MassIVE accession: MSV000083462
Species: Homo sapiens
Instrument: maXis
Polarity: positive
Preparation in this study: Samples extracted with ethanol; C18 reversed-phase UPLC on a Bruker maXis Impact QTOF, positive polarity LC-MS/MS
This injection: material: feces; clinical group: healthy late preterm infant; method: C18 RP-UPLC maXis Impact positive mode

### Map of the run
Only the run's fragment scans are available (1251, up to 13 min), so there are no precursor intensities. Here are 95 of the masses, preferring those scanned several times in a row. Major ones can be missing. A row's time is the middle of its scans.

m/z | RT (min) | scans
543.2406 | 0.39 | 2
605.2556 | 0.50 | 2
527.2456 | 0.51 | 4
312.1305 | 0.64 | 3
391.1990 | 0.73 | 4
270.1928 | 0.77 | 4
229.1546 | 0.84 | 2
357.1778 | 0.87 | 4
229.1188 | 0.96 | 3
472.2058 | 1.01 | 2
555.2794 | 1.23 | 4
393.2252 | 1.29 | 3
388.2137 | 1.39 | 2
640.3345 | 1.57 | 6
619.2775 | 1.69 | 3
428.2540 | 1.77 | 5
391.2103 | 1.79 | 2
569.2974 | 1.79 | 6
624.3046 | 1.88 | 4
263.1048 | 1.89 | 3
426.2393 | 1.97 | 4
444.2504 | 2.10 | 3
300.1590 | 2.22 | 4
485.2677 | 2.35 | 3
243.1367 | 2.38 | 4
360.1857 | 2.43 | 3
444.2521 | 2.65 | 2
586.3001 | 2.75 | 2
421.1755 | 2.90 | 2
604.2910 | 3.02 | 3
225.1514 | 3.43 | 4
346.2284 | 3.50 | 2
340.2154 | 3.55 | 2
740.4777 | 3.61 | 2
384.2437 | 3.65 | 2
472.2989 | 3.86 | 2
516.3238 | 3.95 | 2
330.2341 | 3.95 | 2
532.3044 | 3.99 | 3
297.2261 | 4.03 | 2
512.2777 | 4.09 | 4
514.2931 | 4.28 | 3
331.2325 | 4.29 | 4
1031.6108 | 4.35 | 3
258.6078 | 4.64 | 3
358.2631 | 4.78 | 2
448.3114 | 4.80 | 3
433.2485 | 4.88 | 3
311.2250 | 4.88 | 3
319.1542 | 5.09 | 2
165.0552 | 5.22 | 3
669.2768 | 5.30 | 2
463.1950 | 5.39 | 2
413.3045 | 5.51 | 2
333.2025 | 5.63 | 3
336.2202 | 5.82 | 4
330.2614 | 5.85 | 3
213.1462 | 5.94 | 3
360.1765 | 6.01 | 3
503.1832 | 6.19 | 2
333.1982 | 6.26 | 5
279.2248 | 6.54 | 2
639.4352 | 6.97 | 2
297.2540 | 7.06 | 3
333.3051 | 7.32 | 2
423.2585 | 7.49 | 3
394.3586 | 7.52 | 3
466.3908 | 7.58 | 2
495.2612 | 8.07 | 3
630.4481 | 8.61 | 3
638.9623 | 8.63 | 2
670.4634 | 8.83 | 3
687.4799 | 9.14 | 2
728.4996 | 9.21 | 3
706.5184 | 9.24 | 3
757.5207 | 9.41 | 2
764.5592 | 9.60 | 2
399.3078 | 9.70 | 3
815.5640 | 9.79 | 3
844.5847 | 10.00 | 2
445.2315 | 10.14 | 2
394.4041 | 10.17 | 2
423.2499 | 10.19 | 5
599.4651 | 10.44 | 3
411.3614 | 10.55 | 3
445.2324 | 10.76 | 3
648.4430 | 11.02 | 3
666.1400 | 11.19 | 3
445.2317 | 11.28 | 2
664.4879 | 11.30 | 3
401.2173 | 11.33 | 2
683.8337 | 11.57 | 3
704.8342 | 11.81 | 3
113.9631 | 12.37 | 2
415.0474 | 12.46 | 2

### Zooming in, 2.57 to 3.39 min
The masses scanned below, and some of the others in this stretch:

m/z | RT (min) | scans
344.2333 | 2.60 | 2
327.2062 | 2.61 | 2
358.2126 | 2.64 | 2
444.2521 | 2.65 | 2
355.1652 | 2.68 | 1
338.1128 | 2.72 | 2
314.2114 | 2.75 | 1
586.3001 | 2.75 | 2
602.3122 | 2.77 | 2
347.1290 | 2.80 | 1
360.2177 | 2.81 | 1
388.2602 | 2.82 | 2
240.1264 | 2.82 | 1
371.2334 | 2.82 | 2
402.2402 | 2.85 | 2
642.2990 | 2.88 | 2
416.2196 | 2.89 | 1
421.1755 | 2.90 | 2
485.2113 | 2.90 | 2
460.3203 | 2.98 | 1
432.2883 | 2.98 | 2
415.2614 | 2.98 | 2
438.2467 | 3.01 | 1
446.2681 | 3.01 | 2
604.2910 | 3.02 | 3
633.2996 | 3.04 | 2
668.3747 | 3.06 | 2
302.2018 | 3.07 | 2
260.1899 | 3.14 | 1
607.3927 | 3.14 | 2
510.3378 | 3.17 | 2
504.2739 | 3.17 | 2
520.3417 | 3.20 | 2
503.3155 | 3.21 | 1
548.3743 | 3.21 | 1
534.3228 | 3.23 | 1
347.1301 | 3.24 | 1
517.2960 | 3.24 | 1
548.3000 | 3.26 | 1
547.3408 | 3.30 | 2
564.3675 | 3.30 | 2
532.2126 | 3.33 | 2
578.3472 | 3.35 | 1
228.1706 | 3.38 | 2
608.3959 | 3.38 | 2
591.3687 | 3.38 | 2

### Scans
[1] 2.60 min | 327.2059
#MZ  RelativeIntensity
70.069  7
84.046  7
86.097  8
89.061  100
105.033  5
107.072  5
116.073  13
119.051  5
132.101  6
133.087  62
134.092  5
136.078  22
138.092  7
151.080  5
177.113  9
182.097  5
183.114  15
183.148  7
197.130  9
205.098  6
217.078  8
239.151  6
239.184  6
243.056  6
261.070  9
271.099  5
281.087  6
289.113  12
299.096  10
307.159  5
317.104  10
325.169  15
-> C15H27N4O4+; most likely C15H26N4O4 as [M+H]+. No structure assigned. A better scan would help confirm this. (p = 0.84).
Ranked candidates for C15H26N4O4 [M+H]+: 0.11 CC=C(N)C(=O)N1CCCC1C(=O)NC(CCCCN)C(=O)O (in silico) | 0.89 none of these
Peaks: 239.184 = C12H23N4O+ loss of C3H4O3 | 239.151 = C11H19N4O2+ loss of C4H8O2 | 197.130 = C10H17N2O2+ | 183.148 = C10H19N2O+ | 183.114 = C9H15N2O2+ | 182.097 = C13H12N+ | 138.092 = C8H12NO+ | 136.078 = C8H10NO+ | 107.072 = C4H11O3+ | 105.033 = C7H5O+ | 86.097 = C5H12N+ | 84.046 = C4H6NO+

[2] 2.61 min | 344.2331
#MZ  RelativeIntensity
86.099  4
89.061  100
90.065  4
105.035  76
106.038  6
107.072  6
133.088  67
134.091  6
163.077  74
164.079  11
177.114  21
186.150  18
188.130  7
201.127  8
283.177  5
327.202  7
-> Elutes with scan 1, and together they fit one molecule, C15H26N4O4, as [M+H]+ there and [M+NH4]+ here. From this scan alone: Best ion formula, uncertain: C14H34NO8+. (p = 0.69).
Peaks: 327.202 = C14H31O8+ loss of NH3 | 283.177 = C12H27O7+ loss of C2H7NO | 188.130 = C9H18NO3+ | 186.150 = C10H20NO2+ | 133.088 = C6H13O3+ | 107.072 = C4H11O3+ | 105.035 = C7H5O+ | 89.061 = C4H9O2+

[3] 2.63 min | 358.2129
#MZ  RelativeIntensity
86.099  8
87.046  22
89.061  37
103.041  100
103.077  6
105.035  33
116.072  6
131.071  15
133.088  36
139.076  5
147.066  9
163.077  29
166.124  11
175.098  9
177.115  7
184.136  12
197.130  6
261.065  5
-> Low-mass fragments fit 116.072 C5H10NO2+, 103.077 C5H11O2+, 89.061 C4H9O2+, 87.046 C4H7O2+. Often a marker: 89.061 (polyethylene glycol unit); isomers are possible. No formula scored well. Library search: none.

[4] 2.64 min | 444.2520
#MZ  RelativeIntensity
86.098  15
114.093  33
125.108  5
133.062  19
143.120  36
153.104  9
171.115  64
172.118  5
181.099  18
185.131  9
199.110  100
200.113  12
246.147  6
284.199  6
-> Low-mass fragments fit 153.104 C8H13N2O+, 125.108 C7H13N2+, 86.098 C5H12N+. No formula scored well. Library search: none.

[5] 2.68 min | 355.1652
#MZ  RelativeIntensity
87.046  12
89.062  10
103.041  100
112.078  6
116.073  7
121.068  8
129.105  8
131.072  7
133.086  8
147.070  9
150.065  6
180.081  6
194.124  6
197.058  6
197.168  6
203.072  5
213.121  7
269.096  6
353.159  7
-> Best ion formula, uncertain: C18H24N2NaO4+. This ion alone may not settle the call. (p = 0.50).
Peaks: 203.072 = C12H11O3+ | 180.081 = C13H10N+ | 103.041 = C4H7O3+ | 87.046 = C4H7O2+

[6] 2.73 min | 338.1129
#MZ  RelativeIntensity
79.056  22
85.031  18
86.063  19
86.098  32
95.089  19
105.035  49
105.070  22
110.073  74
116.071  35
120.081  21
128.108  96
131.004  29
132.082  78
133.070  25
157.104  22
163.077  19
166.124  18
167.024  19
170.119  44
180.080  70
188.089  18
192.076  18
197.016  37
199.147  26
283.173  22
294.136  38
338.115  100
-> Low-mass fragments fit 170.119 C9H16NO2+, 116.071 C5H10NO2+, 79.056 C6H7+. No formula scored well. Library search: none.

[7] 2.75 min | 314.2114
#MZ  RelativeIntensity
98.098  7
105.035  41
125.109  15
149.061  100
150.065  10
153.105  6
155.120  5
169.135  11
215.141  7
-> Best ion formula, uncertain: C15H28N3O4+. This spectrum alone may not be enough to confirm it. (p = 0.54).
Ranked candidates for C15H27N3O4 [M+H]+: 0.13 Val-Val-Pro, CC(C)C(N)C(=O)NC(C(=O)N1CCCC1C(=O)O)C(C)C | 0.87 none of these
Peaks: 215.141 = C10H19N2O3+ loss of C5H9NO | 169.135 = C9H17N2O+ | 149.061 = C9H9O2+ | 125.109 = C7H13N2+ | 105.035 = C7H5O+ | 98.098 = C6H12N+

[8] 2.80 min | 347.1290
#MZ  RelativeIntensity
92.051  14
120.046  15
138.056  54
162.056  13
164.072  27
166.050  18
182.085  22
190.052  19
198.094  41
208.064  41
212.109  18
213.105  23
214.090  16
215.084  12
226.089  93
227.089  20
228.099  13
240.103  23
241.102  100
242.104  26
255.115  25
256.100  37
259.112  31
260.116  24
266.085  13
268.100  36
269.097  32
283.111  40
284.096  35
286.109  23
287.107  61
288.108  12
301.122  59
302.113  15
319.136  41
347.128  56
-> Neutral losses: CO to 319.136, CH2O2 to 301.122, C2H4O2 to 287.107, CH2O2 + H2O to 283.111. Ranked ion formulas (unconfirmed): C14H23N2O6S+, score 0.16. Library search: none.

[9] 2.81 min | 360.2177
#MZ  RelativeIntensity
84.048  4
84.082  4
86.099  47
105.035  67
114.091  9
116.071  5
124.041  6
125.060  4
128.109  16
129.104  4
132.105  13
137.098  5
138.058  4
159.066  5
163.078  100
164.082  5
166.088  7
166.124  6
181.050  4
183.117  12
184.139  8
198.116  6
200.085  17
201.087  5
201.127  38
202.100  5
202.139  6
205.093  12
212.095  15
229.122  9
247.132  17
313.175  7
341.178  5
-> C16H30N3O6+; most likely C16H29N3O6 as [M+H]+. No structure assigned. A better scan would help confirm this. (p = 0.88).
Ranked candidates for C16H29N3O6 [M+H]+: 0.07 Leu-Asp-Leu, CC(C)CC(N)C(=O)NC(CC(=O)O)C(=O)NC(CC(C)C)C(=O)O | 0.05 Leu-Asp-Ile, CCC(C)C(NC(=O)C(CC(=O)O)NC(=O)C(N)CC(C)C)C(=O)O | 0.88 none of these
Peaks: 313.175 = C15H25N2O5+ loss of CH5NO | 247.132 = C15H19O3+ | 229.122 = C15H17O2+ | 201.127 = C14H17O+ | 200.085 = C4H14N3O6+ | 183.117 = C14H15+ | 181.050 = C9H9O4+ | 166.124 = C10H16NO+ | 166.088 = C9H12NO2+ | 159.066 = C7H11O4+ | 128.109 = C7H14NO+ | 125.060 = C7H9O2+ | 124.041 = C6H6NO2+ | 116.071 = C5H10NO2+ | 114.091 = C6H12NO+ | 105.035 = C7H5O+ | 84.082 = C5H10N+

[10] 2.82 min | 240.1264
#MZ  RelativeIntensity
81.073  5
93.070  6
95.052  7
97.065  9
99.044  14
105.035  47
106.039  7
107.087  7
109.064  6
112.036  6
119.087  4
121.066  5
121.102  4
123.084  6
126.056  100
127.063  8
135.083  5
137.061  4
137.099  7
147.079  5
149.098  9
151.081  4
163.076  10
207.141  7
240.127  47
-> Best ion formula, uncertain: C12H18NO4+. (p = 0.75).
Peaks: 163.076 = C10H11O2+ loss of C2H7NO2 | 149.098 = C10H13O+ loss of C2H5NO3 | 147.079 = C10H11O+ loss of C2H7NO3 | 137.061 = C8H9O2+ | 126.056 = C6H8NO2+ | 121.102 = C9H13+ | 121.066 = C8H9O+ | 119.087 = C9H11+ | 109.064 = C7H9O+ | 107.087 = C8H11+ | 105.035 = C7H5O+ | 99.044 = C5H7O2+ | 97.065 = C6H9O+ | 93.070 = C7H9+

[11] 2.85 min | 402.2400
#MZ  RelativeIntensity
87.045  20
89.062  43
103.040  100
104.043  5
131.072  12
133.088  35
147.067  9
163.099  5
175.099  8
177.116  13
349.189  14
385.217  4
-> Low-mass fragments fit 89.062 C4H9O2+, 87.045 C4H7O2+. Often a marker: 89.062 (polyethylene glycol unit); isomers are possible. No formula scored well. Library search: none.

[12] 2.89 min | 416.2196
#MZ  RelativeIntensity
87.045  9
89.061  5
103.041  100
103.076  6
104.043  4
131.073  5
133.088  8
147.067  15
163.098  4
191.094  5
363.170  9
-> Low-mass fragments fit 89.061 C4H9O2+, 87.045 C4H7O2+. Ranked ion formulas (unconfirmed): C20H35NO6P+, score 0.29; C22H30N3O5+, score 0.15. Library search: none.

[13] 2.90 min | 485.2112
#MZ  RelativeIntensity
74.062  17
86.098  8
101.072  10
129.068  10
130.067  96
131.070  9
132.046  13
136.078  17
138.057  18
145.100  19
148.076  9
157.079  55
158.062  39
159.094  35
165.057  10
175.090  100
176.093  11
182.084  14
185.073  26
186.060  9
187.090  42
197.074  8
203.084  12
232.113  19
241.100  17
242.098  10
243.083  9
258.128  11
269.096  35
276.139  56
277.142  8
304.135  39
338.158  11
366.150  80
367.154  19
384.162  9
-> Low-mass fragments fit 101.072 C4H9N2O+, 86.098 C5H12N+. No formula scored well. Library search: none.

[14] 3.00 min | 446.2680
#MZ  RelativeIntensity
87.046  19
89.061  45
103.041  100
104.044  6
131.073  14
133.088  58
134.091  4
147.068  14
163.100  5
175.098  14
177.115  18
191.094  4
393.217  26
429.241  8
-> Low-mass fragments fit 89.061 C4H9O2+, 87.046 C4H7O2+. Often a marker: 89.061 (polyethylene glycol unit); isomers are possible. Ranked ion formulas (unconfirmed): C21H40N3O5S+, score 0.26; C24H36N3O5+, score 0.08. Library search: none.

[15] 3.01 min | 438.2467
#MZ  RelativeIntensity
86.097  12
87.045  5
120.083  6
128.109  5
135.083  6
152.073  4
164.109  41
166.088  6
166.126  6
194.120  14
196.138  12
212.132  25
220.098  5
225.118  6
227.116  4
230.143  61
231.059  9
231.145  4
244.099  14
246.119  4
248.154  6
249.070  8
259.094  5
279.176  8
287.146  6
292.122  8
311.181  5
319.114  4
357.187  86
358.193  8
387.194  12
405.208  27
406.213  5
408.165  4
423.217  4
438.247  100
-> Low-mass fragments fit 128.109 C7H14NO+, 87.045 C4H7O2+, 86.097 C5H12N+. No formula scored well. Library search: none.

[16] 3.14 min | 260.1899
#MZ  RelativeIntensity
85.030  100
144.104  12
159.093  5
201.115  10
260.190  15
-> Low-mass fragments fit 144.104 C7H14NO2+, 85.030 C4H5O2+. No formula scored well. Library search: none.

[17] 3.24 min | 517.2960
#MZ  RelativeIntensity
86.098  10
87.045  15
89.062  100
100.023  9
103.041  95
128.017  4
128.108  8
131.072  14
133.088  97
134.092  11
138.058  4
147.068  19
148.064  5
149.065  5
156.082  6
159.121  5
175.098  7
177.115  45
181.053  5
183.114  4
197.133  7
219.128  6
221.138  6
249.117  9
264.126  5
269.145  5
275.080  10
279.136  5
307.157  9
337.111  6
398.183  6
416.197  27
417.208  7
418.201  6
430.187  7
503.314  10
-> Low-mass fragments fit 87.045 C4H7O2+, 86.098 C5H12N+. No formula scored well. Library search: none.

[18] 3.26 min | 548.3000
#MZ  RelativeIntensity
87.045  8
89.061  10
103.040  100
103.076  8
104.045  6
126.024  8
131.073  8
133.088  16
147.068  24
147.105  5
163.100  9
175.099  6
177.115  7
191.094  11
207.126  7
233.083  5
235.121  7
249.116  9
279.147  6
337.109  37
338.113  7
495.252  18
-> Low-mass fragments fit 89.061 C4H9O2+, 87.045 C4H7O2+. Ranked ion formulas (unconfirmed): C25H46N3O8S+, score 0.10. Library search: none.

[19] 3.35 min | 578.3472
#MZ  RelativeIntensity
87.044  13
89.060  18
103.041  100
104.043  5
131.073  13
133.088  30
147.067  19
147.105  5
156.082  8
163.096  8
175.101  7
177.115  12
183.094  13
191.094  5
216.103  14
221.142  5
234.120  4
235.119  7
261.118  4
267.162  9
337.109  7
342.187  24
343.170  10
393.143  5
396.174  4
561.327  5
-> Low-mass fragments fit 89.060 C4H9O2+, 87.044 C4H7O2+. Often a marker: 89.060 (polyethylene glycol unit); isomers are possible. Ranked ion formulas (unconfirmed): C28H53NO9P+, score 0.17. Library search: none.

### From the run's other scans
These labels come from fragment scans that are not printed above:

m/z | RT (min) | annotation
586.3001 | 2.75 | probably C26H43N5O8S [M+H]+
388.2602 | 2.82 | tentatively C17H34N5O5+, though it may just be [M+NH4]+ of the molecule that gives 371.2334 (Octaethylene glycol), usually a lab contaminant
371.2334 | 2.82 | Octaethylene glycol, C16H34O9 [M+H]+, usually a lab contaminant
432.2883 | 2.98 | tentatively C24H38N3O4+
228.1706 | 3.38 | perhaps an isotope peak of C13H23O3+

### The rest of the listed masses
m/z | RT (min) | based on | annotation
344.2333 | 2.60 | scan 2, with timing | tentatively C14H34NO8+, though it may just be [M+NH4]+ of the molecule that gives 327.2062 (C15H26N4O4)
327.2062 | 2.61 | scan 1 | probably C15H26N4O4 [M+H]+
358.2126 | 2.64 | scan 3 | unknown
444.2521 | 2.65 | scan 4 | unknown
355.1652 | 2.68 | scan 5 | tentatively C18H24N2NaO4+
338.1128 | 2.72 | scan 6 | unknown
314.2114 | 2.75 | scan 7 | tentatively C15H28N3O4+
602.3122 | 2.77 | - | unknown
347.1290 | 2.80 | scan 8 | unknown
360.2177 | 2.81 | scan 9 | probably C16H29N3O6 [M+H]+
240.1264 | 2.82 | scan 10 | tentatively C12H18NO4+
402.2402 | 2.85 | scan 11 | unknown
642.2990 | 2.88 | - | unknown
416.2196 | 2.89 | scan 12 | unknown
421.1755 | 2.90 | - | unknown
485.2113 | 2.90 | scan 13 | unknown
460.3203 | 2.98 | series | probably a PEG-type polymer or detergent, one of a series 44.026 Da apart in neutral mass
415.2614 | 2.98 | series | probably a PEG-type polymer or detergent, one of a series 44.026 Da apart in neutral mass
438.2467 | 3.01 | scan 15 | unknown
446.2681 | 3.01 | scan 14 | unknown
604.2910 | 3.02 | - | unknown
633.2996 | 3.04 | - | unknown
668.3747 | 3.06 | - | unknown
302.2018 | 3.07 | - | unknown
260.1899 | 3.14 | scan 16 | unknown
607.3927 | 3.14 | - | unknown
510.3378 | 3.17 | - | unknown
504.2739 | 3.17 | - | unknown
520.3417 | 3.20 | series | probably a PEG-type polymer or detergent, one of a series 44.026 Da apart in neutral mass
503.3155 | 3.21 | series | probably a PEG-type polymer or detergent, one of a series 44.026 Da apart in neutral mass
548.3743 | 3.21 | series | probably a PEG-type polymer or detergent, one of a series 44.026 Da apart in neutral mass
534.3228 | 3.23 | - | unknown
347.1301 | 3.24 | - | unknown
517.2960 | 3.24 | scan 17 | unknown
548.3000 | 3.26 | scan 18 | unknown
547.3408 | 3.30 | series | probably a PEG-type polymer or detergent, one of a series 44.026 Da apart in neutral mass
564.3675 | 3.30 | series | probably a PEG-type polymer or detergent, one of a series 44.026 Da apart in neutral mass
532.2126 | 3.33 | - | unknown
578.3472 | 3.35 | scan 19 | unknown
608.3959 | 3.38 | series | probably a PEG-type polymer or detergent, one of a series 44.026 Da apart in neutral mass
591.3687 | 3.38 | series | probably a PEG-type polymer or detergent, one of a series 44.026 Da apart in neutral mass